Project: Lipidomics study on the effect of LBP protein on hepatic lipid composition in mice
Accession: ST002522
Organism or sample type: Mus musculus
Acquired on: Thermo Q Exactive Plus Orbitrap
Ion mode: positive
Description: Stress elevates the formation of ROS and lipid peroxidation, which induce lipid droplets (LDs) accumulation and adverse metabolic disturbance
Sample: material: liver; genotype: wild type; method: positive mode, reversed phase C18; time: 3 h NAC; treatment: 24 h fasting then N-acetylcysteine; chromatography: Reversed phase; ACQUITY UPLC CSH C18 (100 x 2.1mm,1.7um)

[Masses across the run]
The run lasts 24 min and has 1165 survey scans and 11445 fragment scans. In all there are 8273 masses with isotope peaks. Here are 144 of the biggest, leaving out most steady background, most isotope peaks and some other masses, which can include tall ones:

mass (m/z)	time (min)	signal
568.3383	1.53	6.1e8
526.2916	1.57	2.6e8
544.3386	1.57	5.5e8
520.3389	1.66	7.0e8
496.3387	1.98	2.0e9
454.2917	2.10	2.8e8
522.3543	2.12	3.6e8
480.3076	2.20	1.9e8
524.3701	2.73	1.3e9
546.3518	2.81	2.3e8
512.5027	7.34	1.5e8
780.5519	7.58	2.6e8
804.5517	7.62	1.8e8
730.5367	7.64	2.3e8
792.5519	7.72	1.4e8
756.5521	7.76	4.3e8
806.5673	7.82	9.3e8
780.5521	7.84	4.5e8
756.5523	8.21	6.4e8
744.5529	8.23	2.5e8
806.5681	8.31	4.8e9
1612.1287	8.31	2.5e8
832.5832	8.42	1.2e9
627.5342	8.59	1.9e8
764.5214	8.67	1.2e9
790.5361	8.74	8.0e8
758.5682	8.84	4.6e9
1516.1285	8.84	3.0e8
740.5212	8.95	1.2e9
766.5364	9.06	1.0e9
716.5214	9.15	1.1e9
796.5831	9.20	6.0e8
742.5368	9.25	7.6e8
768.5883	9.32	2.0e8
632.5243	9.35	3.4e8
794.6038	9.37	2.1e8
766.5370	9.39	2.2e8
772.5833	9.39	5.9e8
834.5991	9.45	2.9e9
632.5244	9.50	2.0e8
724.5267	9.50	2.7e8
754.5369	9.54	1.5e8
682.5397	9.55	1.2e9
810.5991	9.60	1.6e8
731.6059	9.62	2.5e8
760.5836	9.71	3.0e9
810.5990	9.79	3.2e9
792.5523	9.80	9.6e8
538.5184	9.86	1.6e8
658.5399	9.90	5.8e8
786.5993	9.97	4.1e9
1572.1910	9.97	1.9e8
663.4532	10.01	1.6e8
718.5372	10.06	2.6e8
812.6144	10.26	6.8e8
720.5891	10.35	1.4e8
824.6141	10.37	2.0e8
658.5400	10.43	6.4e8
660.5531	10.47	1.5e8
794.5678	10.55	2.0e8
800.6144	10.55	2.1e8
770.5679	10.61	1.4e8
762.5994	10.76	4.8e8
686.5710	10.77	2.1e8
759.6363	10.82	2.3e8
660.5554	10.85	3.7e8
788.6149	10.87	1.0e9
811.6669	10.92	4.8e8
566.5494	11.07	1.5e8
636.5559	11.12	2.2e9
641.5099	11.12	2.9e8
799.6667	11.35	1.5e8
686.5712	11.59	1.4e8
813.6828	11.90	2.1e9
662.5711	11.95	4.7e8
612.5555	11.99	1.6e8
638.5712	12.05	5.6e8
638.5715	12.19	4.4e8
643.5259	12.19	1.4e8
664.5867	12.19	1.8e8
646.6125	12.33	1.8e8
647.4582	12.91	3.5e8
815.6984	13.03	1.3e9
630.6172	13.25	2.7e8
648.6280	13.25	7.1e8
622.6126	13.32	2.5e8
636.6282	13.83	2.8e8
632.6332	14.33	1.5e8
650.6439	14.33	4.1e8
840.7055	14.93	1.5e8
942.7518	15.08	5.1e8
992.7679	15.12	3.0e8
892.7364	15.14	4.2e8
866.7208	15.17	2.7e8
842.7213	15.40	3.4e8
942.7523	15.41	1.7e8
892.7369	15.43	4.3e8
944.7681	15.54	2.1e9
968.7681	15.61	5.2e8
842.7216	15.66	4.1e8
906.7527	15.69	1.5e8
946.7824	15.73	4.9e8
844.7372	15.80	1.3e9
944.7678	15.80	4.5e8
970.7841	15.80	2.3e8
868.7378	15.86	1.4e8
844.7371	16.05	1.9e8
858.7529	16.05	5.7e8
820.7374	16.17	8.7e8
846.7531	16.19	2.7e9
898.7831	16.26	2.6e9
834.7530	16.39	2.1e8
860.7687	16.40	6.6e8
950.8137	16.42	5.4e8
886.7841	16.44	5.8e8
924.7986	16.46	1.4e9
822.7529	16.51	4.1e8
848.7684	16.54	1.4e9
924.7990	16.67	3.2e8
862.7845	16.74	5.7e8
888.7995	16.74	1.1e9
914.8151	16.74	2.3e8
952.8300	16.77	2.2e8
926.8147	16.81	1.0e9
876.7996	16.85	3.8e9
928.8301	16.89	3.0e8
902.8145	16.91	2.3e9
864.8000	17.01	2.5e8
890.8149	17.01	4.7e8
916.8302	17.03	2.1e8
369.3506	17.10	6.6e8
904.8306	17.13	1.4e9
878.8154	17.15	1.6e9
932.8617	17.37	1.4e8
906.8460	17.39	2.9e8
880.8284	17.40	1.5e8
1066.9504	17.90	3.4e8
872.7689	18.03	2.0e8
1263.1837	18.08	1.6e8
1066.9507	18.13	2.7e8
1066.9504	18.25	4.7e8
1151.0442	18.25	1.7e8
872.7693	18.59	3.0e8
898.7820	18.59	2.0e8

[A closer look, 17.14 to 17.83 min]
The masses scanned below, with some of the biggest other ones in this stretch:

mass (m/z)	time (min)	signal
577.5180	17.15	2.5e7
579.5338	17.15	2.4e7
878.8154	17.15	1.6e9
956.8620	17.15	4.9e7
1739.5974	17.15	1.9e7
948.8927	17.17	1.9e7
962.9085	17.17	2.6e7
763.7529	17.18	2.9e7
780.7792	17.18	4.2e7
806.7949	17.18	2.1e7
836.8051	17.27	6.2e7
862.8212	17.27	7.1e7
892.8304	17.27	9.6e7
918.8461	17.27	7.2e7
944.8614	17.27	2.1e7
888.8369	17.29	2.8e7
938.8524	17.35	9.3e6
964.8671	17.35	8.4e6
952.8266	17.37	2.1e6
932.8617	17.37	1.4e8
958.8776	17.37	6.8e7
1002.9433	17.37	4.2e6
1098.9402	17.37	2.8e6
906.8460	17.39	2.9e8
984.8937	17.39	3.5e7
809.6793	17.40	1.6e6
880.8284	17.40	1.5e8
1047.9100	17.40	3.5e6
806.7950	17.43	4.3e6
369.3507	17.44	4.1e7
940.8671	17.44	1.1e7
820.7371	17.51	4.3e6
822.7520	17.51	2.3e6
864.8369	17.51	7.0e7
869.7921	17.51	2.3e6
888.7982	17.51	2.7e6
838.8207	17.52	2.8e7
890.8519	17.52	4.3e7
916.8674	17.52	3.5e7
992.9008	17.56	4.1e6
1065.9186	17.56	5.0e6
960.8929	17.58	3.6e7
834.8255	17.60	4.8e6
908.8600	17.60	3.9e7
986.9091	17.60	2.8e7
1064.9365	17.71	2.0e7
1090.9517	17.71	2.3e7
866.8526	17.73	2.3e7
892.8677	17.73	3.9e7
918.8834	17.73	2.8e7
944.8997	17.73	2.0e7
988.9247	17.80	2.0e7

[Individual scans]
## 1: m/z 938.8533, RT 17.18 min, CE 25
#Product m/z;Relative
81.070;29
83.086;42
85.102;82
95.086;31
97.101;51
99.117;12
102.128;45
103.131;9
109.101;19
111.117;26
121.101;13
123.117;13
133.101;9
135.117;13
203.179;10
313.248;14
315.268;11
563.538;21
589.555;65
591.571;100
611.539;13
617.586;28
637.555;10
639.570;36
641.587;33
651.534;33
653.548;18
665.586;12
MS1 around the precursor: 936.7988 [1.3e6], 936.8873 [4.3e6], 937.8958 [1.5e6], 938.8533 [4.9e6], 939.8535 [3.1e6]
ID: Best ion formula, uncertain: C61H112NO5+.
Peak assignments: 665.586 = C45H77O3+; 641.587 = C43H77O3+; 639.570 = C43H75O3+; 637.555 = C43H73O3+; 617.586 = C41H77O3+; 611.539 = C41H71O3+; 591.571 = C39H75O3+; 589.555 = C39H73O3+; 315.268 = C22H35O+; 203.179 = C15H23+; 135.117 = C10H15+; 133.101 = C10H13+; 123.117 = C9H15+; 121.101 = C9H13+; 111.117 = C8H15+; 109.101 = C8H13+; 99.117 = C7H15+; 97.101 = C7H13+; 95.086 = C7H11+; 85.102 = C6H13+; 83.086 = C6H11+; 81.070 = C6H9+

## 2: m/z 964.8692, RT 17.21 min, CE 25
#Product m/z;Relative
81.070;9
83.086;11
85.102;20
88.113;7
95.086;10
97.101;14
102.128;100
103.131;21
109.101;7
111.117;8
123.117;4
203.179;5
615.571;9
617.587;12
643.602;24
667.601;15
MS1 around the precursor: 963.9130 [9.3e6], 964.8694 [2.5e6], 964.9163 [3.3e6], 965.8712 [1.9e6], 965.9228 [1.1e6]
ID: Best ion formula, uncertain: C63H114NO5+. This ion alone may not settle the call. The spectrum may be mixed.
Peak assignments: 667.601 = C45H79O3+; 643.602 = C43H79O3+; 617.587 = C41H77O3+; 615.571 = C41H75O3+; 203.179 = C15H23+; 123.117 = C9H15+; 111.117 = C8H15+; 109.101 = C8H13+; 102.128 = C6H16N+; 97.101 = C7H13+; 95.086 = C7H11+; 88.113 = C5H14N+; 85.102 = C6H13+; 83.086 = C6H11+; 81.070 = C6H9+

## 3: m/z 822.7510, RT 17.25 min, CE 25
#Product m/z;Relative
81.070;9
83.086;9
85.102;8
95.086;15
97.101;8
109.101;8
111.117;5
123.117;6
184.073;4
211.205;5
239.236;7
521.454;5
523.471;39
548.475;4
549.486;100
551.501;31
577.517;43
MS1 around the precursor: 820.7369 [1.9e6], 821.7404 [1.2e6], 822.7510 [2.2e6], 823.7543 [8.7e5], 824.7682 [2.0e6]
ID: Lipid: TG 48:1 (C51H96O6, [M+NH4]+). Sum composition; the individual chains are not resolved.
Peak assignments: 239.236 = C16H31O+; 211.205 = C14H27O+; 123.117 = C9H15+; 111.117 = C8H15+; 109.101 = C8H13+; 97.101 = C7H13+; 95.086 = C7H11+; 85.102 = C6H13+; 83.086 = C6H11+; 81.070 = C6H9+

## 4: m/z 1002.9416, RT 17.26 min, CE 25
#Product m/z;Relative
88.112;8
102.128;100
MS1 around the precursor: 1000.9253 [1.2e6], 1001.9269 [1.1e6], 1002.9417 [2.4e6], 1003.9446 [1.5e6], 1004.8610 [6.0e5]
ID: Best ion formula, uncertain: C64H124NO6+. This spectrum alone may not be enough to confirm it.

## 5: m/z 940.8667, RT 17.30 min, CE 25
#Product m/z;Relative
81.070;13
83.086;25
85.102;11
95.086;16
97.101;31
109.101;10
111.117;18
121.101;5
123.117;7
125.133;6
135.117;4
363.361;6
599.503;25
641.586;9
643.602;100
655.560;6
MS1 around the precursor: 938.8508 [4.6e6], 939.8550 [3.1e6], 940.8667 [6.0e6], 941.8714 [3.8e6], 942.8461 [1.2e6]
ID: Ion C61H114NO5+, likely [M+NH4]+ of C61H110O5; structure open. Class: Glycerolipids.
Peak assignments: 643.602 = C43H79O3+; 641.586 = C43H77O3+; 599.503 = C39H67O4+; 363.361 = C25H47O+; 135.117 = C10H15+; 125.133 = C9H17+; 123.117 = C9H15+; 121.101 = C9H13+; 111.117 = C8H15+; 109.101 = C8H13+; 97.101 = C7H13+; 95.086 = C7H11+; 85.102 = C6H13+; 83.086 = C6H11+; 81.070 = C6H9+

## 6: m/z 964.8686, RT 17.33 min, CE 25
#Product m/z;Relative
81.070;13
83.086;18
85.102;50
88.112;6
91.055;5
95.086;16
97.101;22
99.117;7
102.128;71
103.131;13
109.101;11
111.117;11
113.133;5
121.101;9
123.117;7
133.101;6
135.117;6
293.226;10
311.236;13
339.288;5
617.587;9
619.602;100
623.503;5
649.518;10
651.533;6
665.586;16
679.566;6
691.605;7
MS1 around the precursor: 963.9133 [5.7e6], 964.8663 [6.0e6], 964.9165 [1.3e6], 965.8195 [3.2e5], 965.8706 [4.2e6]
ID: Best ion formula, uncertain: C63H114NO5+. This ion alone may not settle the call.
Peak assignments: 691.605 = C47H79O3+; 679.566 = C45H75O4+; 665.586 = C45H77O3+; 651.533 = C43H71O4+; 623.503 = C41H67O4+; 619.602 = C41H79O3+; 617.587 = C41H77O3+; 293.226 = C22H29+; 135.117 = C10H15+; 133.101 = C10H13+; 123.117 = C9H15+; 121.101 = C9H13+; 113.133 = C8H17+; 111.117 = C8H15+; 109.101 = C8H13+; 102.128 = C6H16N+; 99.117 = C7H15+; 97.101 = C7H13+; 95.086 = C7H11+; 91.055 = C7H7+; 88.112 = C5H14N+; 85.102 = C6H13+; 83.086 = C6H11+; 81.070 = C6H9+

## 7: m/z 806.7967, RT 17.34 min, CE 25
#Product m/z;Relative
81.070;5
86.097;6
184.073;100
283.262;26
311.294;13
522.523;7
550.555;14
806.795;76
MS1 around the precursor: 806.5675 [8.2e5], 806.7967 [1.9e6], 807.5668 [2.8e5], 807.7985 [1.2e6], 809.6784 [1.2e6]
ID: Low-mass fragments fit 86.097 C5H12N+, 81.070 C6H9+. No formula scored well. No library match.

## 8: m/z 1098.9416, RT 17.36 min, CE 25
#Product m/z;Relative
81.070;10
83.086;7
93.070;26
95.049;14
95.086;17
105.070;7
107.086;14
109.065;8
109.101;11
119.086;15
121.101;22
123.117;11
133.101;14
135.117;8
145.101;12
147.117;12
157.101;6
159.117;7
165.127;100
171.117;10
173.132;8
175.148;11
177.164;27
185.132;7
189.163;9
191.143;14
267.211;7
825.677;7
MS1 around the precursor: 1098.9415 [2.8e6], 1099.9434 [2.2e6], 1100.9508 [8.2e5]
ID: Low-mass fragments fit 171.117 C13H15+, 159.117 C12H15+, 157.101 C12H13+, 147.117 C11H15+, 145.101 C11H13+, 135.117 C10H15+, 133.101 C10H13+, 123.117 C9H15+, 121.101 C9H13+, 119.086 C9H11+, 109.101 C8H13+, 109.065 C7H9O+, 107.086 C8H11+, 105.070 C8H9+, 95.086 C7H11+, 95.049 C6H7O+, 93.070 C7H9+, 83.086 C6H11+, 81.070 C6H9+. No formula scored well. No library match.

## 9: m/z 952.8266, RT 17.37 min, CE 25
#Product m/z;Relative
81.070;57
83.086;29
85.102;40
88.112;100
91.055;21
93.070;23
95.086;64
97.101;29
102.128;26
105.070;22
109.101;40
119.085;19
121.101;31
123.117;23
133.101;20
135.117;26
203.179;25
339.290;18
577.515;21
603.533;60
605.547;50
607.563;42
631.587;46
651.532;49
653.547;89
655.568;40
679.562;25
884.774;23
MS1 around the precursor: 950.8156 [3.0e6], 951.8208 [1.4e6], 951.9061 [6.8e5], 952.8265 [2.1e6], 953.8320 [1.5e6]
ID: Best ion formula, uncertain: C61H110NO6+. Class: Glycerolipids.
Peak assignments: 884.774 = C56H102NO6+ loss of C5H8; 655.568 = C43H75O4+; 631.587 = C38H79O6+; 339.290 = C21H39O3+; 203.179 = C15H23+; 135.117 = C10H15+; 133.101 = C10H13+; 123.117 = C9H15+; 121.101 = C9H13+; 119.085 = C9H11+; 109.101 = C8H13+; 105.070 = C8H9+; 97.101 = C7H13+; 95.086 = C7H11+; 93.070 = C7H9+; 91.055 = C7H7+; 85.102 = C6H13+; 83.086 = C6H11+; 81.070 = C6H9+

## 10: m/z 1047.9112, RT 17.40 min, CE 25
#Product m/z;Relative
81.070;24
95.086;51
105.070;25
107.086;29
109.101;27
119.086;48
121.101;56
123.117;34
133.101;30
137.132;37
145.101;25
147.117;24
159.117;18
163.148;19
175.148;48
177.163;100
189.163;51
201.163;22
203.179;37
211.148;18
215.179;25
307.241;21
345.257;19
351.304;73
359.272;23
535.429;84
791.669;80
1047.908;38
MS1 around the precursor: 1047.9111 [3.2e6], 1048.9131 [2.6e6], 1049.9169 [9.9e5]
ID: Low-mass fragments fit 163.148 C12H19+, 159.117 C12H15+, 147.117 C11H15+, 145.101 C11H13+, 137.132 C10H17+, 133.101 C10H13+, 123.117 C9H15+, 121.101 C9H13+, 119.086 C9H11+, 109.101 C8H13+, 107.086 C8H11+, 105.070 C8H9+, 95.086 C7H11+, 81.070 C6H9+. No formula scored well. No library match.

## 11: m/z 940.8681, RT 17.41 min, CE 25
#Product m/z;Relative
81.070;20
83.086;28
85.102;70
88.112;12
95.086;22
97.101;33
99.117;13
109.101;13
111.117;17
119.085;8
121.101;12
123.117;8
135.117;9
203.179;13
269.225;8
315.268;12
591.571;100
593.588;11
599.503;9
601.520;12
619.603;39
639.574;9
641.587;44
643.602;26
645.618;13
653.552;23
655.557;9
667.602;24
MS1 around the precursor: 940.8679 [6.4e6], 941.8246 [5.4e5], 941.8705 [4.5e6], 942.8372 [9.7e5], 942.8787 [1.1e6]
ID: Best ion formula, uncertain: C61H114NO5+.
Peak assignments: 667.602 = C45H79O3+; 645.618 = C43H81O3+; 643.602 = C43H79O3+; 641.587 = C43H77O3+; 639.574 = C43H75O3+; 619.603 = C41H79O3+; 601.520 = C39H69O4+; 599.503 = C39H67O4+; 593.588 = C39H77O3+; 591.571 = C39H75O3+; 315.268 = C22H35O+; 203.179 = C15H23+; 135.117 = C10H15+; 123.117 = C9H15+; 121.101 = C9H13+; 119.085 = C9H11+; 111.117 = C8H15+; 109.101 = C8H13+; 99.117 = C7H15+; 97.101 = C7H13+; 95.086 = C7H11+; 85.102 = C6H13+; 83.086 = C6H11+; 81.070 = C6H9+

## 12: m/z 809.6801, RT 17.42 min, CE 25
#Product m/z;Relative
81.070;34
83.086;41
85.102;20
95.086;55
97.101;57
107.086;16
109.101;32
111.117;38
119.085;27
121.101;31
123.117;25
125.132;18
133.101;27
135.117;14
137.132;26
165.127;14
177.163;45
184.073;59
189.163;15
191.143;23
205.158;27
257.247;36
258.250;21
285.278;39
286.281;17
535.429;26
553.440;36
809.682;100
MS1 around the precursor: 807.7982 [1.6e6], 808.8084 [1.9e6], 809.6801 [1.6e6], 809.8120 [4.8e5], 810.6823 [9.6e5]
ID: Low-mass fragments fit 137.132 C10H17+, 135.117 C10H15+, 133.101 C10H13+, 125.132 C9H17+, 123.117 C9H15+, 121.101 C9H13+, 119.085 C9H11+, 111.117 C8H15+, 109.101 C8H13+, 107.086 C8H11+, 97.101 C7H13+, 95.086 C7H11+, 85.102 C6H13+, 83.086 C6H11+, 81.070 C6H9+. No formula scored well. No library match.

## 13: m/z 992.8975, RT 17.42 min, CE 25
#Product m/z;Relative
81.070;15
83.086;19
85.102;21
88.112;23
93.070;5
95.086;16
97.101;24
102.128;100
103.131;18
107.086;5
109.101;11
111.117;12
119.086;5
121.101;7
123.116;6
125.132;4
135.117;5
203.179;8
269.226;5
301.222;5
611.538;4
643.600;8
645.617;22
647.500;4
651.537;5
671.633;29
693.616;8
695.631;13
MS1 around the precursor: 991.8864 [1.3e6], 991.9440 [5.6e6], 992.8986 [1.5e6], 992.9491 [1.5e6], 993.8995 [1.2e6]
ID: Best ion formula, uncertain: C65H118NO5+. This ion alone may not settle the call. The spectrum may be mixed.
Peak assignments: 671.633 = C45H83O3+; 651.537 = C43H71O4+; 645.617 = C43H81O3+; 611.538 = C41H71O3+; 269.226 = C20H29+; 203.179 = C15H23+; 135.117 = C10H15+; 125.132 = C9H17+; 123.116 = C9H15+; 121.101 = C9H13+; 119.086 = C9H11+; 111.117 = C8H15+; 109.101 = C8H13+; 107.086 = C8H11+; 102.128 = C6H16N+; 97.101 = C7H13+; 95.086 = C7H11+; 93.070 = C7H9+; 88.112 = C5H14N+; 85.102 = C6H13+; 83.086 = C6H11+; 81.070 = C6H9+

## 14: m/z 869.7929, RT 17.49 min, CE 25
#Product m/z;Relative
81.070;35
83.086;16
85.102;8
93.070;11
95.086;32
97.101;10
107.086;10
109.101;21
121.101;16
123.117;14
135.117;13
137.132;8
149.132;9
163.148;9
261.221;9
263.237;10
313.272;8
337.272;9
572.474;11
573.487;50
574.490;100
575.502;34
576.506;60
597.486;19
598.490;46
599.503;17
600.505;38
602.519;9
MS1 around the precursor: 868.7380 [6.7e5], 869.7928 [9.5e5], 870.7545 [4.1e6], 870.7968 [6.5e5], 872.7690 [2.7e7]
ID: Composition C55H106NaO5+; not identified further. Class: Glycerolipids. This ion alone may not settle the call.
Peak assignments: 599.503 = C37H68NaO4+; 573.487 = C35H66NaO4+; 337.272 = C19H38NaO3+; 263.237 = C18H31O+; 261.221 = C18H29O+; 163.148 = C12H19+; 149.132 = C11H17+; 137.132 = C10H17+; 135.117 = C10H15+; 123.117 = C9H15+; 121.101 = C9H13+; 109.101 = C8H13+; 107.086 = C8H11+; 97.101 = C7H13+; 95.086 = C7H11+; 93.070 = C7H9+; 85.102 = C6H13+; 83.086 = C6H11+; 81.070 = C6H9+

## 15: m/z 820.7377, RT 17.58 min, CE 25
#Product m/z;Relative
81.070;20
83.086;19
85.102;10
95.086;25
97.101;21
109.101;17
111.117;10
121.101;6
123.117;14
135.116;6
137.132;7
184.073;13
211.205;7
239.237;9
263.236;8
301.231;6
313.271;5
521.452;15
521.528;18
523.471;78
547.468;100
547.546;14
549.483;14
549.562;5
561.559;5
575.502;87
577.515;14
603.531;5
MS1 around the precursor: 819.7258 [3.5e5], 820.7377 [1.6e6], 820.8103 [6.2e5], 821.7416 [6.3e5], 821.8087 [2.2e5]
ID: Composition C51H98NO6+; not identified further. Class: Glycerolipids.
Peak assignments: 575.502 = C37H67O4+; 561.559 = C38H73O2+; 549.562 = C37H73O2+; 547.546 = C37H71O2+; 523.471 = C33H63O4+; 521.528 = C35H69O2+; 239.237 = C16H31O+; 137.132 = C10H17+; 135.116 = C10H15+; 123.117 = C9H15+; 121.101 = C9H13+; 111.117 = C8H15+; 109.101 = C8H13+; 97.101 = C7H13+; 95.086 = C7H11+; 85.102 = C6H13+; 83.086 = C6H11+; 81.070 = C6H9+

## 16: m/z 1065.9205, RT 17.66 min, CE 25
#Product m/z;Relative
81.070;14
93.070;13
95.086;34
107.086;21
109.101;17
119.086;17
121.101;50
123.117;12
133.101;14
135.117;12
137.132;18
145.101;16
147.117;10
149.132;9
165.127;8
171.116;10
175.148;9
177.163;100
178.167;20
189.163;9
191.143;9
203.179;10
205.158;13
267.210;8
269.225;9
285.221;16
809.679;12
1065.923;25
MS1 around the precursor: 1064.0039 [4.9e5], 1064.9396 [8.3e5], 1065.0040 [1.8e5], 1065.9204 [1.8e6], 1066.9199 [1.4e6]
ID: Best ion formula, uncertain: C67H126KO6+.
Peak assignments: 1065.923 = C67H126KO6+ (precursor); 809.679 = C51H94KO4+; 285.221 = C20H29O+; 205.158 = C14H21O+; 203.179 = C15H23+; 191.143 = C13H19O+; 189.163 = C14H21+; 177.163 = C13H21+; 175.148 = C13H19+; 171.116 = C13H15+; 165.127 = C11H17O+; 149.132 = C11H17+; 147.117 = C11H15+; 145.101 = C11H13+; 137.132 = C10H17+; 135.117 = C10H15+; 133.101 = C10H13+; 123.117 = C9H15+; 121.101 = C9H13+; 119.086 = C9H11+; 109.101 = C8H13+; 107.086 = C8H11+; 95.086 = C7H11+; 93.070 = C7H9+; 81.070 = C6H9+

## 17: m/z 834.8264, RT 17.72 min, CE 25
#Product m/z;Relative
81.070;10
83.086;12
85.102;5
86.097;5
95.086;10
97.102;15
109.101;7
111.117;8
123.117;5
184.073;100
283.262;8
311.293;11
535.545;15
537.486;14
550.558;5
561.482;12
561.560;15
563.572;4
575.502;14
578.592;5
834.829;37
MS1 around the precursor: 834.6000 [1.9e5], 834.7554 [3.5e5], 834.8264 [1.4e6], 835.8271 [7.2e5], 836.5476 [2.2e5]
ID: Low-mass fragments fit 123.117 C9H15+, 111.117 C8H15+, 109.101 C8H13+, 97.102 C7H13+, 95.086 C7H11+, 85.102 C6H13+, 83.086 C6H11+, 81.070 C6H9+. No formula scored well. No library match.

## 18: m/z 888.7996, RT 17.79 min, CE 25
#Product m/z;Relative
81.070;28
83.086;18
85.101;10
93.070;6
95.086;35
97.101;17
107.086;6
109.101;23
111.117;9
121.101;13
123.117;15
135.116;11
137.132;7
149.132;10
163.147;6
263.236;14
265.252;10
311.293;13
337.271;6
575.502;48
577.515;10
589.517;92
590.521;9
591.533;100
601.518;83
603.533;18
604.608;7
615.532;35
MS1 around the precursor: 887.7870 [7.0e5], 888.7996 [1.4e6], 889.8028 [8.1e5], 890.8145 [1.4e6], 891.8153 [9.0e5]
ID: Lipid: TG 53:3 (C56H102O6, [M+NH4]+). Sum composition; the individual chains are not resolved.
Peak assignments: 601.518 = C39H69O4+; 591.533 = C38H71O4+; 575.502 = C37H67O4+; 265.252 = C18H33O+; 263.236 = C18H31O+; 149.132 = C11H17+; 135.116 = C10H15+; 123.117 = C9H15+; 121.101 = C9H13+; 111.117 = C8H15+; 109.101 = C8H13+; 107.086 = C8H11+; 97.101 = C7H13+; 95.086 = C7H11+; 93.070 = C7H9+; 85.101 = C6H13+; 83.086 = C6H11+; 81.070 = C6H9+

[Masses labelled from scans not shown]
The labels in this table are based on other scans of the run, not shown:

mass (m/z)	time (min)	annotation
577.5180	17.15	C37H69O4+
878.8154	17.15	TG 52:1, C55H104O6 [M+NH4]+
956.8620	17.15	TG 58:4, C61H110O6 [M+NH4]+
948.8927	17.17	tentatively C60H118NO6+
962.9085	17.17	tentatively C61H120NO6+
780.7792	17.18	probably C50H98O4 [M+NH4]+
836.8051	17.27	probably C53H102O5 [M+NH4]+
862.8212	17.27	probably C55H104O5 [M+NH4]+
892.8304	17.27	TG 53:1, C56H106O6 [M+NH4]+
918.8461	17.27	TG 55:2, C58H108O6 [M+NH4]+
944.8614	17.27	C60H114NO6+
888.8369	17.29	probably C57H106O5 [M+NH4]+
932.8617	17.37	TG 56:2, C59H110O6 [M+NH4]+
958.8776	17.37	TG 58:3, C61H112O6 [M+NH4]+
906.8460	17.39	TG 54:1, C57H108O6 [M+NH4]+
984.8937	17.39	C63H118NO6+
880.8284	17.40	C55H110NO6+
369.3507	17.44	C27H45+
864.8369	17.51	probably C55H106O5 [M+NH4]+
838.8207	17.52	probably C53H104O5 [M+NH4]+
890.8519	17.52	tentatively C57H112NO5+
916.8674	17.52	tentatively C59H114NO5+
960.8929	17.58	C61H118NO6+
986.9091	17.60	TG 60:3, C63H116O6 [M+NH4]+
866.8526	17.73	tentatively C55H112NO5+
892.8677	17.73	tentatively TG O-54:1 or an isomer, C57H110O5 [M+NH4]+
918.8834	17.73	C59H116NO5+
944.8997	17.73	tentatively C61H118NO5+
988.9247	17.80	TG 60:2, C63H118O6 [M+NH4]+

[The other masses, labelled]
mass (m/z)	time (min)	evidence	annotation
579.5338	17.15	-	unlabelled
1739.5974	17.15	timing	probably [2M+NH4]+ of the molecule that gives 878.8154 (TG 52:1)
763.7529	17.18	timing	probably [M+H]+ of the molecule that gives 780.7792 (C50H98O4)
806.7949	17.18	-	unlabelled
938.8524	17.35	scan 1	tentatively C61H112NO5+
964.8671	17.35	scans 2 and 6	tentatively C63H114NO5+ (the spectrum may be mixed)
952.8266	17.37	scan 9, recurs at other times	tentatively C61H110NO6+ (perhaps background, or a peak's tail)
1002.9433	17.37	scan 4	tentatively C64H124NO6+
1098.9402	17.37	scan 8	unlabelled
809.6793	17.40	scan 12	unlabelled
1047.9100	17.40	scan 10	unlabelled
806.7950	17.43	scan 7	unlabelled
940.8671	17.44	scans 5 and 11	probably C61H110O5 [M+NH4]+
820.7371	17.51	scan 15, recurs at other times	C51H98NO6+ (perhaps background, or a peak's tail)
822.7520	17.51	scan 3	TG 48:1, C51H96O6 [M+NH4]+
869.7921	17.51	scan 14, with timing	probably [M+Na]+ of the molecule that gives 864.8369 (C55H106O5)
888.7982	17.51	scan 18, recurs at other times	TG 53:3, C56H102O6 [M+NH4]+ (perhaps background, or a peak's tail)
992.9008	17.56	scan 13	tentatively C65H118NO5+ (the spectrum may be mixed)
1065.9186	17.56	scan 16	tentatively C67H126KO6+
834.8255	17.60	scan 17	unlabelled
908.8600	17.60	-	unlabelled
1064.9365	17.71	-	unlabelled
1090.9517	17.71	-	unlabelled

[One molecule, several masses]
- At 17.15 min, 2 masses probably come from one molecule, TG 52:1 (C55H104O6): 878.8154 [M+NH4]+ and 1739.5974 [2M+NH4]+.
- At 17.18 min, 2 masses probably come from one molecule, C50H98O4: 780.7792 [M+NH4]+ and 763.7529 [M+H]+.
- At 17.51 min, 2 masses probably come from one molecule, C55H106O5: 864.8369 [M+NH4]+ and 869.7921 [M+Na]+.